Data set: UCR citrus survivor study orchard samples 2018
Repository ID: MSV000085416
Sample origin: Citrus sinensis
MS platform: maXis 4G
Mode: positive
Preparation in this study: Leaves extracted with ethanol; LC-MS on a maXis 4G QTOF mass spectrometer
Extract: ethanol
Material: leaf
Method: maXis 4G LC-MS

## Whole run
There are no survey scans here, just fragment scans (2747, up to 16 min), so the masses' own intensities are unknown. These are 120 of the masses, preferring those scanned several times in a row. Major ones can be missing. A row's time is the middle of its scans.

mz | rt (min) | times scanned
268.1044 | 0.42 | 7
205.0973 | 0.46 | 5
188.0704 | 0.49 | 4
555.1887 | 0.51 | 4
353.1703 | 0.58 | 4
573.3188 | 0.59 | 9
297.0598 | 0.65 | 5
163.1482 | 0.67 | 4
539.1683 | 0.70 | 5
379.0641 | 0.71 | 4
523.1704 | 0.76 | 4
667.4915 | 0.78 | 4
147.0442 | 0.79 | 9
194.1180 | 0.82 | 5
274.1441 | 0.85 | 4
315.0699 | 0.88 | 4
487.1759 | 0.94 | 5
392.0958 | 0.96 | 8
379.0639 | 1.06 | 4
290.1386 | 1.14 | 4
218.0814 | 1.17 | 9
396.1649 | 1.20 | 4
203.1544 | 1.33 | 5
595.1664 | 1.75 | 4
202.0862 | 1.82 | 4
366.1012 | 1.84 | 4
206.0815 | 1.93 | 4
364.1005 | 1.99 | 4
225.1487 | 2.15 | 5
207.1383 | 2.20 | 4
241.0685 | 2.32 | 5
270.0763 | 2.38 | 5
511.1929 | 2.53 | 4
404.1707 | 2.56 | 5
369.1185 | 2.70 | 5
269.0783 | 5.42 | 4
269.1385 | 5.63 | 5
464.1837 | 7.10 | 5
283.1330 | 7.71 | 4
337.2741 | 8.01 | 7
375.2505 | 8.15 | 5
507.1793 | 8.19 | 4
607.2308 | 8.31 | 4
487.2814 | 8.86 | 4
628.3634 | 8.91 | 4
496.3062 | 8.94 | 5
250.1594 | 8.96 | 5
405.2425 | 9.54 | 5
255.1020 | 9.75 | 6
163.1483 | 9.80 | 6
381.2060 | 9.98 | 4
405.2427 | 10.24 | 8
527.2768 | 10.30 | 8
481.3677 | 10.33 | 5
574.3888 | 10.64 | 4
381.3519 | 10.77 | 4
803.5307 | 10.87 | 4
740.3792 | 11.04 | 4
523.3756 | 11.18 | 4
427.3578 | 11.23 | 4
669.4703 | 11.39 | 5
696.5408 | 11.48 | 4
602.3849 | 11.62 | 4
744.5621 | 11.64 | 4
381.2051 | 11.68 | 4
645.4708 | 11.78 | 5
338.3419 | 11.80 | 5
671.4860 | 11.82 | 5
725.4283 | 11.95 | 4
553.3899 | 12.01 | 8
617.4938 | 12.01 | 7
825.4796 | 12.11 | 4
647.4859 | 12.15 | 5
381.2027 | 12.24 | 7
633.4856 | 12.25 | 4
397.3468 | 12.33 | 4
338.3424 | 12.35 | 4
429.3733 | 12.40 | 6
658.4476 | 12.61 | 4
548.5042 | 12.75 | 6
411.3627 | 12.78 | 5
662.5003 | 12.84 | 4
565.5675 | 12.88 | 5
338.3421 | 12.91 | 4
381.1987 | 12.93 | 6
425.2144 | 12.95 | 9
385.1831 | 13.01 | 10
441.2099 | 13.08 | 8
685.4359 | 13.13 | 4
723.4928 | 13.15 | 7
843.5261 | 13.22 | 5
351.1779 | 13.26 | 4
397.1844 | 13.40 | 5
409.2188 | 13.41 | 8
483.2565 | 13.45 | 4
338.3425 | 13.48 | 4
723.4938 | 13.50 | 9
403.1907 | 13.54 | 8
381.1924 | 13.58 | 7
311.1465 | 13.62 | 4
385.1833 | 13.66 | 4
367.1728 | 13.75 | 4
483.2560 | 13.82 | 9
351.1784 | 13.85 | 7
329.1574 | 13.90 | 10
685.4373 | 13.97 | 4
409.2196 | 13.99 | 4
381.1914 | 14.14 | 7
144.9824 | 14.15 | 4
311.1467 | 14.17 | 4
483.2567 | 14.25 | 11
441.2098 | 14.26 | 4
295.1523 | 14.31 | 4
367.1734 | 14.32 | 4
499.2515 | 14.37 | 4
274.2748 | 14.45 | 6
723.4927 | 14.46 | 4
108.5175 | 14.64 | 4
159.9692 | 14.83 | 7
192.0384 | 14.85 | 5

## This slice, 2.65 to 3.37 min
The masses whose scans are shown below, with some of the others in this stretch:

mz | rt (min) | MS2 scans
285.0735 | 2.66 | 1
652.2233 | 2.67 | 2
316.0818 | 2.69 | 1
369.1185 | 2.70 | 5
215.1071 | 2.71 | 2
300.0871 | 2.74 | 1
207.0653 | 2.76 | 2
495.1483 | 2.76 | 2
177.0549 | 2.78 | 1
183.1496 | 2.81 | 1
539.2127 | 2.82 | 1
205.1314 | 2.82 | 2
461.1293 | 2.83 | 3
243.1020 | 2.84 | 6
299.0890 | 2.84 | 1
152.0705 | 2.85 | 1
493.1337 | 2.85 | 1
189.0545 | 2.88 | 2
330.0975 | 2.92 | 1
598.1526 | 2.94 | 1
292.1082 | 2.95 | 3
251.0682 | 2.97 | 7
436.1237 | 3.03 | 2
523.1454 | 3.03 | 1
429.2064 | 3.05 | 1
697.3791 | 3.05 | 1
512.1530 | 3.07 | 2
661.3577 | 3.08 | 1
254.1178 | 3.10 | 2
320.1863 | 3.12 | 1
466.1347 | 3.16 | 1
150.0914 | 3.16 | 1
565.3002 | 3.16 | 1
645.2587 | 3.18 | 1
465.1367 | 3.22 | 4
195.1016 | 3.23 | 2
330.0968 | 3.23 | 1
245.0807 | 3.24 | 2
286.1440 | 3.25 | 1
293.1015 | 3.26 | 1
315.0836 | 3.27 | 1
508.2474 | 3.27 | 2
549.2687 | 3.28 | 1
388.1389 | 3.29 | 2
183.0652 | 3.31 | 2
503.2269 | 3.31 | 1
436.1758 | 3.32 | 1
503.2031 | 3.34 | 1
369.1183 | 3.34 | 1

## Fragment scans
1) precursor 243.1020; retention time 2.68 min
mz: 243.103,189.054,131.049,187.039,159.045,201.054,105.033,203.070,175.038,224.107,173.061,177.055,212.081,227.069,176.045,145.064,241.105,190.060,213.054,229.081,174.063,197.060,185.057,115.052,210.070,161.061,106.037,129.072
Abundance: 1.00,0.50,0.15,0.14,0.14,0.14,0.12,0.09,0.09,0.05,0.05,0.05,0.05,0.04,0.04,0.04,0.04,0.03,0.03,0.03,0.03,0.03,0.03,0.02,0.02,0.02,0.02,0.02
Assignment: Composition C15H15O3+; not identified further.
Assigned peaks: 243.103 = C15H15O3+ precursor; 227.069 = C14H11O3+ (CH4 lost); 213.054 = C13H9O3+ (C2H6 lost); 203.070 = C12H11O3+ (C3H4 lost); 201.054 = C12H9O3+ (C3H6 lost); 197.060 = C13H9O2+ (C2H6O lost); 189.054 = C11H9O3+ (C4H6 lost); 187.039 = C11H7O3+ (C4H8 lost); 177.055 = C10H9O3+ (C5H6 lost); 175.038 = C10H7O3+ (C5H8 lost); 159.045 = C10H7O2+ (C5H8O lost); 145.064 = C10H9O+ (C5H6O2 lost); 131.049 = C9H7O+; 105.033 = C7H5O+

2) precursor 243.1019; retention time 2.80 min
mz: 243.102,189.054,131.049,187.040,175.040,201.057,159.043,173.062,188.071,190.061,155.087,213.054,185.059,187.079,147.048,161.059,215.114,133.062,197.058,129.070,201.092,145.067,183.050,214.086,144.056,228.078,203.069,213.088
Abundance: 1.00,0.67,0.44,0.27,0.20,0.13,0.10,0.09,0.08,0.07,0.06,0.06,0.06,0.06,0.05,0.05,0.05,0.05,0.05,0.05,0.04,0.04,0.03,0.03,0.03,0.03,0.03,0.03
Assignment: Composition C15H15O3+; not identified further. A better scan would help confirm this.
Assigned peaks: 243.102 = C15H15O3+ precursor; 213.054 = C13H9O3+ (C2H6 lost); 189.054 = C11H9O3+ (C4H6 lost); 185.059 = C12H9O2+ (C3H6O lost); 161.059 = C10H9O2+ (C5H6O lost); 159.043 = C10H7O2+ (C5H8O lost); 131.049 = C9H7O+; 129.070 = C10H9+

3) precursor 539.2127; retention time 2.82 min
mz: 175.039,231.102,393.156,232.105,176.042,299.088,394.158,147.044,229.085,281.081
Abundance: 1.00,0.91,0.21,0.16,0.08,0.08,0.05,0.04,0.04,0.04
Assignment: C26H35O12+; most likely C26H34O12 as [M+H]+. No structure assigned.
Structure candidates for C26H34O12 [M+H]+, most likely first: CC(C)=CCc1c(OC2OC(COC3OC(C)C(O)C(O)C3O)C(O)C(O)C2O)ccc2ccc(=O)oc12 (in silico), p=18%; other, p=82%
Assigned peaks: 393.156 = C20H25O8+; 281.081 = C17H13O4+; 231.102 = C14H15O3+; 229.085 = C14H13O3+; 175.039 = C10H7O3+; 147.044 = C9H7O2+

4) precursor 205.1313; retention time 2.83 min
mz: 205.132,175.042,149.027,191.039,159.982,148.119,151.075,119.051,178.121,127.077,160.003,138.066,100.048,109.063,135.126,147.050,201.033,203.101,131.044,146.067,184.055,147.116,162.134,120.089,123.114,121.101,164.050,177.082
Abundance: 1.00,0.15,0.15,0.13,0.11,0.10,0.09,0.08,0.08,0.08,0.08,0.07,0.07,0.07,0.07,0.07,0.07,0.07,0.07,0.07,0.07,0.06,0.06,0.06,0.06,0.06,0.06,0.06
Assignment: Composition C10H18N2NaO+; not identified further. A better scan would help confirm this.

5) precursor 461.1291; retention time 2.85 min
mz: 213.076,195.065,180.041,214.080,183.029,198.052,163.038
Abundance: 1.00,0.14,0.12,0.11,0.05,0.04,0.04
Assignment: Composition C19H25O13+; not identified further.
Assigned peaks: 213.076 = C10H13O5+; 195.065 = C10H11O4+; 183.029 = C8H7O5+; 180.041 = C9H8O4+•; 163.038 = C9H7O3+

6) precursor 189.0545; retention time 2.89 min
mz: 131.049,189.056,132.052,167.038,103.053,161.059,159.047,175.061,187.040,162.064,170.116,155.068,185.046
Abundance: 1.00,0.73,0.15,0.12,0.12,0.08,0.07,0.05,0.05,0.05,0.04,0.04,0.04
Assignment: Composition C11H9O3+; not identified further. A better scan would help confirm this.
Structure candidates for C11H10O4 [M+H-H2O]+, most likely first: 8-(hydroxymethyl)-7-methoxy-2H-chromen-2-one, COc1ccc2ccc(=O)oc2c1CO, p=10%; other, p=90%
Assigned peaks: 189.056 = C11H9O3+ precursor; 161.059 = C10H9O2+ (CO lost); 131.049 = C9H7O+ (C2H2O2 lost)

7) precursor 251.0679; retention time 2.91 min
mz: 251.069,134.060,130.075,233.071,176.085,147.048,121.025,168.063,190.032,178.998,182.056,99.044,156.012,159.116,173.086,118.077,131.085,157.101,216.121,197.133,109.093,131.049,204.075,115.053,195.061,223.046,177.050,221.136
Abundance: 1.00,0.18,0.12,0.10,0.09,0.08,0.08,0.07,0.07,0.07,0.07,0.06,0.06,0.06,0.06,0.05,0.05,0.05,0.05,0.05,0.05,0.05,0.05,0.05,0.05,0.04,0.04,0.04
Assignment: Low-mass fragments fit 131.085 C10H11+, 99.044 C5H7O2+.

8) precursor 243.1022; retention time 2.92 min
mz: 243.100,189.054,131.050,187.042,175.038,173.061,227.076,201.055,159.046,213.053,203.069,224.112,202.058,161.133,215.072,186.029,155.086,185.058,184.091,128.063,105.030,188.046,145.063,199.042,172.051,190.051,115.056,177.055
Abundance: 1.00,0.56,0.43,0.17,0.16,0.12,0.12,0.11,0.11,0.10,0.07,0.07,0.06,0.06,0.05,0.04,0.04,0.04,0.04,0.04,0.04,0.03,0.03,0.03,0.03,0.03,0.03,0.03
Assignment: Composition C15H15O3+; not identified further. A better scan would help confirm this.

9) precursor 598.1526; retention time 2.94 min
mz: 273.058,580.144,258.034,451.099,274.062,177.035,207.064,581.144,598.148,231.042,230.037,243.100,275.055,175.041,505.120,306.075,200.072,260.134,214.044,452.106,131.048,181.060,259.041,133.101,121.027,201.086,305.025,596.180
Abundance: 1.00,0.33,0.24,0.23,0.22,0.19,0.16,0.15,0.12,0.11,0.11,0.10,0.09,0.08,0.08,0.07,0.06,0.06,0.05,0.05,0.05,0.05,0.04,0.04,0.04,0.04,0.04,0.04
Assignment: Formula only (level 4): C22H24FN7O12, [M+H]+.
Assigned peaks: 598.148 = C22H25FN7O12+ precursor; 580.144 = C22H23FN7O11+ (H2O lost); 260.134 = C9H18N5O4+; 201.086 = C8H13N2O4+; 200.072 = C9H11FNO3+; 181.060 = C8H9N2O3+; 177.035 = C10H6FO2+; 133.101 = C10H13+

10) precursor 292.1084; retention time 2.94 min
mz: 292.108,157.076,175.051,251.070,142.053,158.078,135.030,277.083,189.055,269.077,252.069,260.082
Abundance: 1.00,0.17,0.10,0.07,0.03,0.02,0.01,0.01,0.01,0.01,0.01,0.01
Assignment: Tentative composition C17H14N3O2+.
Assigned peaks: 292.108 = C17H14N3O2+ precursor; 260.082 = C16H10N3O+ (CH4O lost); 251.070 = C14H9N3O2+•; 175.051 = C9H7N2O2+; 157.076 = C10H9N2+

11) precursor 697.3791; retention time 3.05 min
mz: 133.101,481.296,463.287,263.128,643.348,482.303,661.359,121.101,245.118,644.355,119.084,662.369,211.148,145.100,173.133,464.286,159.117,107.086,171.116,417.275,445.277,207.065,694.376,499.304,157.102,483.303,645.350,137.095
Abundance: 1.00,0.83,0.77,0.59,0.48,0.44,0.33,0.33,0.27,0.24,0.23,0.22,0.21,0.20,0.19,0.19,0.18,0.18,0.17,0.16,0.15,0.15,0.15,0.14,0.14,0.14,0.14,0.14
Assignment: Composition C36H57O13+; not identified further.
Assigned peaks: 661.359 = C36H53O11+ (2 H2O lost); 644.355 = C36H52O10+•; 643.348 = C36H51O10+ (3 H2O lost); 499.304 = C30H43O6+; 482.303 = C30H42O5+•; 445.277 = C23H41O8+; 263.128 = C15H19O4+; 245.118 = C15H17O3+; 211.148 = C16H19+; 207.065 = C11H11O4+; 173.133 = C13H17+; 171.116 = C13H15+; 159.117 = C12H15+; 145.100 = C11H13+; 133.101 = C10H13+; 121.101 = C9H13+; 107.086 = C8H11+

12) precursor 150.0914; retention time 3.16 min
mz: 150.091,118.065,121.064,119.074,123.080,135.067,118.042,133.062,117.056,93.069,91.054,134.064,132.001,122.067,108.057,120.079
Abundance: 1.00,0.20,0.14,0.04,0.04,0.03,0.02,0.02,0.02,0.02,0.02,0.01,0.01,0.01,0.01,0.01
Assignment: Composition C9H12NO+; not identified further.
Assigned peaks: 150.091 = C9H12NO+ precursor; 135.067 = C8H9NO+•; 123.080 = C8H11O+ (HCN lost); 121.064 = C8H9O+ (CH3N lost); 119.074 = C8H9N+•; 118.065 = C8H8N+ (CH4O lost); 118.042 = C8H6O+•; 93.069 = C7H9+ (C2H3NO lost); 91.054 = C7H7+ (C2H5NO lost)

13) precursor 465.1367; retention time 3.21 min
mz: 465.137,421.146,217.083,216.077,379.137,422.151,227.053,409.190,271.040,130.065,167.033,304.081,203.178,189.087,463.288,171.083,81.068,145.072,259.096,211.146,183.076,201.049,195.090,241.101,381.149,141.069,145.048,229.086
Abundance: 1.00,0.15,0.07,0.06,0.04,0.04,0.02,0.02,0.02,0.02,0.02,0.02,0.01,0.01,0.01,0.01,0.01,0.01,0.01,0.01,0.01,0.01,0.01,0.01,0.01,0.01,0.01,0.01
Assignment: Composition C20H26NaO11+; not identified further.
Assigned peaks: 465.137 = C20H26NaO11+ precursor; 421.146 = C19H26NaO9+ (CO2 lost); 379.137 = C17H24NaO8+ (C3H2O3 lost); 259.096 = C15H15O4+; 241.101 = C19H13+; 229.086 = C14H13O3+; 227.053 = C8H12NaO6+; 217.083 = C11H14NaO3+; 216.077 = C11H13NaO3+•; 167.033 = C8H7O4+; 141.069 = C11H9+

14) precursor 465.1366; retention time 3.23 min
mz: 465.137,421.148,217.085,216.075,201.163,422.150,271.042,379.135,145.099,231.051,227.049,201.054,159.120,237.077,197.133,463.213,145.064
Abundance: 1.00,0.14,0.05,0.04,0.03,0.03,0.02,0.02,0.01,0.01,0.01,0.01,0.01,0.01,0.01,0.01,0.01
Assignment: C20H26NaO11+; most likely C20H26O11 as [M+Na]+. No structure assigned.
Structure candidates for C20H26O11 [M+Na]+, most likely first: CC=Cc1cc(OC)c(OC2OC(COC(=O)CC(=O)O)C(O)C(O)C2O)c(OC)c1 (in silico), p=18%; other, p=82%
Assigned peaks: 465.137 = C20H26NaO11+ precursor; 421.148 = C19H26NaO9+ (CO2 lost); 379.135 = C17H24NaO8+ (C3H2O3 lost); 271.042 = C9H12NaO8+; 217.085 = C13H13O3+; 216.075 = C11H13NaO3+•; 201.163 = C15H21+; 201.054 = C12H9O3+; 197.133 = C15H17+; 145.064 = C10H9O+

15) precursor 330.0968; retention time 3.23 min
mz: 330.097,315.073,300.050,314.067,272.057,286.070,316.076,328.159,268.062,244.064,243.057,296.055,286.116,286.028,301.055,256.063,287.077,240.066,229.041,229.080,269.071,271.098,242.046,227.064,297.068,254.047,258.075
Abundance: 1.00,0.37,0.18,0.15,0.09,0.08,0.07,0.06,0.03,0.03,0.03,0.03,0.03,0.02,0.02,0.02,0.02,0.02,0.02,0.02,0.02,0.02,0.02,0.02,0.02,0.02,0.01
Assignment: C17H16NO6+; most likely C17H15NO6 as [M+H]+. No structure assigned. Class: Quinolines and derivatives.
Structure candidates for C17H15NO6 [M+H]+, most likely first: COc1c2c(cc3c1c(=O)c1ccc(O)c(OC)c1n3C)OCO2, p=24%; other, p=76%
Assigned peaks: 330.097 = C17H16NO6+ precursor; 315.073 = C16H13NO6+•; 314.067 = C16H12NO6+ (CH4 lost); 300.050 = C15H10NO6+ (C2H6 lost); 296.055 = C16H10NO5+; 286.070 = C15H12NO5+ (C2H4O lost); 272.057 = C14H10NO5+ (C3H6O lost); 271.098 = C16H15O4+ (CHNO2 lost); 258.075 = C14H12NO4+ (C3H4O2 lost); 242.046 = C13H8NO4+ (C4H8O2 lost); 240.066 = C14H10NO3+ (C3H6O3 lost)

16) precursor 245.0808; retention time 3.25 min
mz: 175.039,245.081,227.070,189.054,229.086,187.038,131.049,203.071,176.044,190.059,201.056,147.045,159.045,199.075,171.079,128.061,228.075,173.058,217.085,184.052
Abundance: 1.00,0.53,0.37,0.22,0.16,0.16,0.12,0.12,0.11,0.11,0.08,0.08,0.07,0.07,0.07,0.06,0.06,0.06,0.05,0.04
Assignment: C14H13O4+; most likely C14H12O4 as [M+H]+. No structure assigned. Class: Coumarins and derivatives.
Assigned peaks: 245.081 = C14H13O4+ precursor; 227.070 = C14H11O3+ (H2O lost); 217.085 = C13H13O3+ (CO lost); 203.071 = C12H11O3+ (C2H2O lost); 199.075 = C13H11O2+ (CH2O2 lost); 189.054 = C11H9O3+ (C3H4O lost); 175.039 = C10H7O3+ (C4H6O lost); 131.049 = C9H7O+

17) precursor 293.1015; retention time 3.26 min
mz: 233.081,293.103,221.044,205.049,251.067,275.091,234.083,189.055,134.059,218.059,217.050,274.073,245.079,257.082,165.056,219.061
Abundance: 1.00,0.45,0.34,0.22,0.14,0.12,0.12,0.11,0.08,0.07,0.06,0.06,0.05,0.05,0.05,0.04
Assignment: C15H17O6+; most likely C15H16O6 as [M+H]+. No structure assigned. Class: Coumarins and derivatives.
Structure candidates for C15H16O6 [M+H]+, most likely first: Grandmarin, COc1cc2c(c3oc(=O)ccc13)C(O)C(O)C(C)(C)O2, p=32%; other, p=68%
Assigned peaks: 293.103 = C15H17O6+ precursor; 275.091 = C15H15O5+ (H2O lost); 233.081 = C13H13O4+ (C2H4O2 lost); 221.044 = C11H9O5+ (C4H8O lost); 217.050 = C12H9O4+ (C3H8O2 lost); 205.049 = C11H9O4+ (C4H8O2 lost); 189.055 = C11H9O3+

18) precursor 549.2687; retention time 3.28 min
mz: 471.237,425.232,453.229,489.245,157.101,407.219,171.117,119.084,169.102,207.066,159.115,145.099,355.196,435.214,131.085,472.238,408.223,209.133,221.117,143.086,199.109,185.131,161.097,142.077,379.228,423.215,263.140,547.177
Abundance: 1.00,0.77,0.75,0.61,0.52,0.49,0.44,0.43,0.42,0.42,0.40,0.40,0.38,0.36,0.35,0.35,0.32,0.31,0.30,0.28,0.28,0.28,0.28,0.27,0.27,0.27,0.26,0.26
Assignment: Composition C29H41O10+; not identified further.
Structure candidates for C29H44O12 [M+H-2H2O]+, most likely first: Ouabain, CC1OC(OC2CC(O)C3(CO)C4C(O)CC5(C)C(C6=CC(=O)OC6)CCC5(O)C4CCC3(O)C2)C(O)C(O)C1O, p=20%; other, p=80%
Assigned peaks: 489.245 = C27H37O8+ (C2H4O2 lost); 471.237 = C27H35O7+ (C2H6O3 lost); 453.229 = C27H33O6+; 435.214 = C27H31O5+; 425.232 = C26H33O5+; 423.215 = C26H31O5+; 407.219 = C26H31O4+; 379.228 = C25H31O3+; 355.196 = C15H31O9+; 221.117 = C13H17O3+; 209.133 = C16H17+; 171.117 = C13H15+; 157.101 = C12H13+; 143.086 = C11H11+; 142.077 = C11H10+•; 131.085 = C10H11+

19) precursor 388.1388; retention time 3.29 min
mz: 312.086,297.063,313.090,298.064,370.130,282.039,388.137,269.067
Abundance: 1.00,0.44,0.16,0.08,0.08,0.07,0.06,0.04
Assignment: C20H22NO7+; most likely C20H21NO7 as [M+H]+. No structure assigned.
Assigned peaks: 388.137 = C20H22NO7+ precursor; 370.130 = C20H20NO6+ (H2O lost); 312.086 = C17H14NO5+ (C3H8O2 lost); 297.063 = C16H11NO5+•

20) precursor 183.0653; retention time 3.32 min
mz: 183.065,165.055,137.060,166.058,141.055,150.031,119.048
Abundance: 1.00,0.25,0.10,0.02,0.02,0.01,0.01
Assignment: Composition C9H11O4+; not identified further.
Assigned peaks: 183.065 = C9H11O4+ precursor; 165.055 = C9H9O3+ (H2O lost); 141.055 = C7H9O3+ (C2H2O lost); 137.060 = C8H9O2+ (CH2O2 lost)

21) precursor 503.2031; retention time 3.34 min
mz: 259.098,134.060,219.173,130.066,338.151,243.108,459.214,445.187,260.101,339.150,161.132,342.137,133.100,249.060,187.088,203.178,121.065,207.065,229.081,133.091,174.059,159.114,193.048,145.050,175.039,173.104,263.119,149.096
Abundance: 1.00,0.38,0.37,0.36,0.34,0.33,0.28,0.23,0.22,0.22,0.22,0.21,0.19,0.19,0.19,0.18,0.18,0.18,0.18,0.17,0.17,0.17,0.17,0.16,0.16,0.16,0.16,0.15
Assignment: Losses from the precursor: CO2 to 459.214. Low-mass fragments fit 161.132 C12H17+, 121.065 C8H9O+.

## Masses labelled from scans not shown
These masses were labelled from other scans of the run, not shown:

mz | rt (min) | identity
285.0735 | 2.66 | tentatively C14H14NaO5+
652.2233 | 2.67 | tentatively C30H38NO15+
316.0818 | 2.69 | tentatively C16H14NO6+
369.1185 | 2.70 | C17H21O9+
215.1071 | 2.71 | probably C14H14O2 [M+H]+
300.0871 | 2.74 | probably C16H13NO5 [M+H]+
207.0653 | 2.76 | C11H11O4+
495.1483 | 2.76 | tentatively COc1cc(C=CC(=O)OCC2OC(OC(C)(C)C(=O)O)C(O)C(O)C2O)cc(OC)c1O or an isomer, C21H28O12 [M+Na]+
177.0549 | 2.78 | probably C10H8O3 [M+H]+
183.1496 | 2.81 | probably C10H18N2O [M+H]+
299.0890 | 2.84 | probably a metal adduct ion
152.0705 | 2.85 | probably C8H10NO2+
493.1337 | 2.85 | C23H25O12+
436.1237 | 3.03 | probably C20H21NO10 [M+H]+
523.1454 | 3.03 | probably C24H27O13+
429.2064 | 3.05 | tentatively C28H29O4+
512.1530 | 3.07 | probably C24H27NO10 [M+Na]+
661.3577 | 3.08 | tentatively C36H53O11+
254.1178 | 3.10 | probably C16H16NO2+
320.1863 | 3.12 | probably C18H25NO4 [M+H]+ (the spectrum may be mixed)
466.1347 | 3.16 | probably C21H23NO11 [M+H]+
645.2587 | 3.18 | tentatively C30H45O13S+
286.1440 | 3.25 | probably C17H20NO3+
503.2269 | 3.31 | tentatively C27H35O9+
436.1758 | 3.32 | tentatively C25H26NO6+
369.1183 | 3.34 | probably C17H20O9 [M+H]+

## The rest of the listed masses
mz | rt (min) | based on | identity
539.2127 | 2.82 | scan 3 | probably C26H34O12 [M+H]+
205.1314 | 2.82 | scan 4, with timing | probably [M+Na]+ of the molecule that gives 183.1496 (C10H18N2O)
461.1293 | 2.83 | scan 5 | C19H25O13+
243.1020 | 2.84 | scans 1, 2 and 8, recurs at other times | C15H15O3+ (perhaps background, or a peak's tail)
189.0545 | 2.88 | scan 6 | probably C11H9O3+
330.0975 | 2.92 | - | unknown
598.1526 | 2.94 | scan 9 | probably C22H24FN7O12 [M+H]+
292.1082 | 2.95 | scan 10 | tentatively C17H14N3O2+
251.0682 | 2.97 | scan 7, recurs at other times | unknown (perhaps background, or a peak's tail)
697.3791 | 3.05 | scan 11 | C36H57O13+
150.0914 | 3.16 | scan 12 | C9H12NO+
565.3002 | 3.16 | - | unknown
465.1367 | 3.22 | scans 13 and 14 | probably C20H26O11 [M+Na]+
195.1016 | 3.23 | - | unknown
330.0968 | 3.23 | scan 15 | probably C17H15NO6 [M+H]+
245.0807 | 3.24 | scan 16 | probably C14H12O4 [M+H]+
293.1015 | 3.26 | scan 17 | probably C15H16O6 [M+H]+
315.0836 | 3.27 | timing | probably [M+Na]+ of the molecule that gives 293.1015 (C15H16O6)
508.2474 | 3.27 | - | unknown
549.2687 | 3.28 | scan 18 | C29H41O10+
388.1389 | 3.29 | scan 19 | probably C20H21NO7 [M+H]+
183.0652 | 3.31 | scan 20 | C9H11O4+
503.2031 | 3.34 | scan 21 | unknown

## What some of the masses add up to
- At 2.81 min, 2 masses probably come from one molecule, C10H18N2O: 183.1496 [M+H]+ and 205.1314 [M+Na]+.
- At 3.26 min, 2 masses probably come from one molecule, C15H16O6: 293.1015 [M+H]+ and 315.0836 [M+Na]+.